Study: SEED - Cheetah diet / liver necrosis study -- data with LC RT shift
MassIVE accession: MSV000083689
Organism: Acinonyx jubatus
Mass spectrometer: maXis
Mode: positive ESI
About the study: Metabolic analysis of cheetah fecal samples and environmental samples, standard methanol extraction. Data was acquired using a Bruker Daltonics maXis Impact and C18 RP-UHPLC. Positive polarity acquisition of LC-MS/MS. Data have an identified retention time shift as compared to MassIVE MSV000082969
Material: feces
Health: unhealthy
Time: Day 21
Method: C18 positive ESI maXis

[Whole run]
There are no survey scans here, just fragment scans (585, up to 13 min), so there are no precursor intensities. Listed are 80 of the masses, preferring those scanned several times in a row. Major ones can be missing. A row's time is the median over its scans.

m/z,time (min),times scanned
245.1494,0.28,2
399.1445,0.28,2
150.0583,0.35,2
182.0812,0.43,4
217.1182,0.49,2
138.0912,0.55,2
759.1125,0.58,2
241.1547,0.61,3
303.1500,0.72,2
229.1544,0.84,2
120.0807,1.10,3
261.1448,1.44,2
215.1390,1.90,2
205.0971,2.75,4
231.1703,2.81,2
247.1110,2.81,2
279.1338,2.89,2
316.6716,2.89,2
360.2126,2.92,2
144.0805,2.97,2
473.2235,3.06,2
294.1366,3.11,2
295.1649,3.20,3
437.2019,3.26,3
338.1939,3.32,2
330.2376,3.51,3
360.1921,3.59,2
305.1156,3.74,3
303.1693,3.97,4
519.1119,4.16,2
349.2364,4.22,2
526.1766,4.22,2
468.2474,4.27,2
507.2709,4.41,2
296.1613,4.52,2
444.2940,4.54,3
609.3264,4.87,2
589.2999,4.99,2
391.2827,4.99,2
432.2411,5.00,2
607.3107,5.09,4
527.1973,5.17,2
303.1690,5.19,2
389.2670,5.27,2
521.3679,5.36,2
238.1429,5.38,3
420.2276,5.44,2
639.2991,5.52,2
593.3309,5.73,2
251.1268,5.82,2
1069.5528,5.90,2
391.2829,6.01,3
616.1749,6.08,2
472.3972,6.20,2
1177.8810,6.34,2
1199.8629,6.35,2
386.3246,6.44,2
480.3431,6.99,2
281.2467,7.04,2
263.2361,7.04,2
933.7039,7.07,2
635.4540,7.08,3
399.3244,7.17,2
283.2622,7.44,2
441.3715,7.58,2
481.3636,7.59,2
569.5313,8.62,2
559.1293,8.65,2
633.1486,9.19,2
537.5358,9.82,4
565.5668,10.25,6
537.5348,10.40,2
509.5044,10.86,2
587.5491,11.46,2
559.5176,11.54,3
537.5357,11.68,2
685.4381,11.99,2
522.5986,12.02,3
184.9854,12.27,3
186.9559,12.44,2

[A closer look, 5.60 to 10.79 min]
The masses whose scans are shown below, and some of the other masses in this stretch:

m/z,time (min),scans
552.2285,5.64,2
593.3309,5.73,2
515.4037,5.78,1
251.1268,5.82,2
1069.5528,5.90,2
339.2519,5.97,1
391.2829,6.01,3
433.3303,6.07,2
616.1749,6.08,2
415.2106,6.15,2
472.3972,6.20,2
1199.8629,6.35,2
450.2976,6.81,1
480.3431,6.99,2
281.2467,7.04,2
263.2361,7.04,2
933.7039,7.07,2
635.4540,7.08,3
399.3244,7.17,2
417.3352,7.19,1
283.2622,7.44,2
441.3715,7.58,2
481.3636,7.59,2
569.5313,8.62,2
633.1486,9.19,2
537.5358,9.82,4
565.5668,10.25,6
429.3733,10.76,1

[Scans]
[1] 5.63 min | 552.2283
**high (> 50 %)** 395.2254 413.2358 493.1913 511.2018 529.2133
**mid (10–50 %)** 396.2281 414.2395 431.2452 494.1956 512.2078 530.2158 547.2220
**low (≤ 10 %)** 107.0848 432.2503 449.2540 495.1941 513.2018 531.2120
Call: Fragments with one fitting formula: 107.0848 C8H11+.

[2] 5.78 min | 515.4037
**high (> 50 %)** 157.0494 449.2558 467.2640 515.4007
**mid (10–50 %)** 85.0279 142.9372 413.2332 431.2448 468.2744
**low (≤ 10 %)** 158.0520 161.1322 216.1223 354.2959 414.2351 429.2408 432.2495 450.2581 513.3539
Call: Fragments with one fitting formula: 161.1322 C12H17+, 85.0279 C4H5O2+.

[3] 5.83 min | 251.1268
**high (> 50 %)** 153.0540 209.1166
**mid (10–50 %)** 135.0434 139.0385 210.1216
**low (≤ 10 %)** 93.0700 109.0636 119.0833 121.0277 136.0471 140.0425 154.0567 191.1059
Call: C14H19O4+; most likely C14H18O4 as [M+H]+. No structure assigned. (p = 0.79).
Peak formulas, by exact mass: 121.0277 C7H5O2+ loss of C7H14O2 | 135.0434 C8H7O2+ loss of C6H12O2 | 139.0385 C7H7O3+ loss of C7H12O | 153.0540 C8H9O3+ loss of C6H10O | 209.1166 C12H17O3+ loss of C2H2O

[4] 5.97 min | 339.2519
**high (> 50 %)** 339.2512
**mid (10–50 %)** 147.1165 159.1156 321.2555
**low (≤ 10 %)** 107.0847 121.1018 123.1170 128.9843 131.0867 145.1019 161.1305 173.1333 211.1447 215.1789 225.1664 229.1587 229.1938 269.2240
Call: Tentative composition C20H35O4+.

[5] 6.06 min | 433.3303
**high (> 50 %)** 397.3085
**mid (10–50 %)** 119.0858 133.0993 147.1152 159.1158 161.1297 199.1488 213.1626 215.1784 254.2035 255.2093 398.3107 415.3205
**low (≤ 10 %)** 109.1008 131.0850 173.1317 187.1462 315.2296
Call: Level 2: trihydroxycholestanoic acid | C27H46O5 | [M+H-H2O]+ | C12(C)C(O)CC3C(C(O)CC4CC(O)CCC43C)C1CCC2C(C)CCCC(C)C(=O)O. Belongs to Lipids and lipid-like molecules / Steroids and steroid derivatives.
Peak formulas, by exact mass: 109.1008 C8H13+ | 119.0858 C9H11+ | 131.0850 C10H11+ | 159.1158 C12H15+ | 173.1317 C13H17+ | 213.1626 C16H21+ | 215.1784 C16H23+ | 255.2093 C19H27+ loss of C8H18O4 | 315.2296 C21H31O2+ loss of C6H14O2 | 397.3085 C27H41O2+ loss of 2 H2O | 415.3205 C27H43O3+ loss of H2O

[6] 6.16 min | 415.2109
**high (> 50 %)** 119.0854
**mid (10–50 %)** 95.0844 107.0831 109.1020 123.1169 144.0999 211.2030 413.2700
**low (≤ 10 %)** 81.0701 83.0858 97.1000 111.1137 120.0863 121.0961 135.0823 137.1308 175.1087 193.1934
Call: Tentative composition C24H31O6+. (p = 0.55).
Ranked candidates for C24H30O6 [M+H]+: Austinoneol, C=C1C2(C)CC3=C(C)C4(C=CC(=O)OC4(C)C)CCC3(C)C1(C(=O)OC)C(=O)C2O, p=15% | none of these, p=85%
Peak formulas, by exact mass: 81.0701 C6H9+ | 83.0858 C6H11+ | 95.0844 C7H11+ | 97.1000 C7H13+ | 119.0854 C9H11+ | 123.1169 C9H15+

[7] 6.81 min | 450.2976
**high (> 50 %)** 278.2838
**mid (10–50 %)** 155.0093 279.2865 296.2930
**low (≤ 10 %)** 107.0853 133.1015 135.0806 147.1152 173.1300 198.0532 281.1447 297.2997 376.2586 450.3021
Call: Tentative composition C22H45NO6P+. (p = 0.77). Likely class: Glycerophospholipids.
Peak formulas, by exact mass: 107.0853 C8H11+ | 133.1015 C10H13+ | 135.0806 C9H11O+ | 155.0093 C3H8O5P+ | 278.2838 C19H36N+ loss of C3H9O6P | 296.2930 C19H38NO+ loss of C3H7O5P | 376.2586 C19H39NO4P+ loss of C3H6O2

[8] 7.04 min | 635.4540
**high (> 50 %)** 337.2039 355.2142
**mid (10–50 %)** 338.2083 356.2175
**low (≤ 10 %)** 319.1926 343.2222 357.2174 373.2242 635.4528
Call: Candidate ion formulas, none certain: C34H69O6P2+ 0.44.

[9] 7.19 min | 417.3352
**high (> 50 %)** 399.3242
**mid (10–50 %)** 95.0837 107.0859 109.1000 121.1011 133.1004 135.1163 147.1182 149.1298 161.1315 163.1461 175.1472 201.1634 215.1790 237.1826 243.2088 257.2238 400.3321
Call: The ion is C27H45O3+. (p = 1.00). Likely class: Steroids and steroid derivatives.
Peak formulas, by exact mass: 107.0859 C8H11+ | 109.1000 C8H13+ | 121.1011 C9H13+ | 133.1004 C10H13+ | 135.1163 C10H15+ | 161.1315 C12H17+ | 175.1472 C13H19+ | 201.1634 C15H21+ | 215.1790 C16H23+ | 243.2088 C18H27+ loss of C9H18O3 | 399.3242 C27H43O2+ loss of H2O | 400.3321 C27H44O2+•

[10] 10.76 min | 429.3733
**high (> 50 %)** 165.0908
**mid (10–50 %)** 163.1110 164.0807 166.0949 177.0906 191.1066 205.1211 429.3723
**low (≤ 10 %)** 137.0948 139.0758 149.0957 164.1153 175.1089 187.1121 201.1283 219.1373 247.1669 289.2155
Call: C29H49O2+; most likely C29H48O2 as [M+H]+. No structure assigned. (p = 0.73). Likely class: Prenol lipids.
Peak formulas, by exact mass: 137.0948 C9H13O+ | 139.0758 C8H11O2+ | 149.0957 C10H13O+ | 163.1110 C11H15O+ | 165.0908 C10H13O2+ | 177.0906 C11H13O2+ | 187.1121 C13H15O+ | 191.1066 C12H15O2+ | 205.1211 C13H17O2+ | 219.1373 C14H19O2+ | 429.3723 precursor

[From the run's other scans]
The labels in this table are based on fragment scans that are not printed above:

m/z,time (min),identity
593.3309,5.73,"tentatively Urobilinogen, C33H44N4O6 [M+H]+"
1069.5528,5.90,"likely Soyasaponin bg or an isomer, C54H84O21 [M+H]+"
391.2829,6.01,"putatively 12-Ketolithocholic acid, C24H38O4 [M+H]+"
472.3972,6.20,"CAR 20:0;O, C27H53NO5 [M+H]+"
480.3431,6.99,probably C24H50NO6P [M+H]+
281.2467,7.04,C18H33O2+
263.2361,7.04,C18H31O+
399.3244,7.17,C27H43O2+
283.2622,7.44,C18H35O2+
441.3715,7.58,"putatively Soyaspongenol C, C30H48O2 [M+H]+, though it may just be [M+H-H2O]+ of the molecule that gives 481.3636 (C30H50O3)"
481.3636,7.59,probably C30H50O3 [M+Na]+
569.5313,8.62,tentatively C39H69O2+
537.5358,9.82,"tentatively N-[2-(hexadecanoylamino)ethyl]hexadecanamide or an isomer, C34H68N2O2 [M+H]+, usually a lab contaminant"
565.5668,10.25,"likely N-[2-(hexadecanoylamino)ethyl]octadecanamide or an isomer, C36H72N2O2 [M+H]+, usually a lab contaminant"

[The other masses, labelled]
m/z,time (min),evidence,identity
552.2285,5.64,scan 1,unassigned
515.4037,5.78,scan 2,unassigned
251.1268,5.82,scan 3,probably C14H18O4 [M+H]+
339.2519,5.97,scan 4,tentatively C20H35O4+
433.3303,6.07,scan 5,"putatively trihydroxycholestanoic acid, C27H46O5 [M+H-H2O]+"
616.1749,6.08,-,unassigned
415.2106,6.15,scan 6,tentatively C24H31O6+
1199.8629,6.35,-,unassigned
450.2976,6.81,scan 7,tentatively C22H45NO6P+
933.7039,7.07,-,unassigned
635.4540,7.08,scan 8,unassigned
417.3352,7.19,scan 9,C27H45O3+
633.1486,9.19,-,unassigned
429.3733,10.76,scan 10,probably C29H48O2 [M+H]+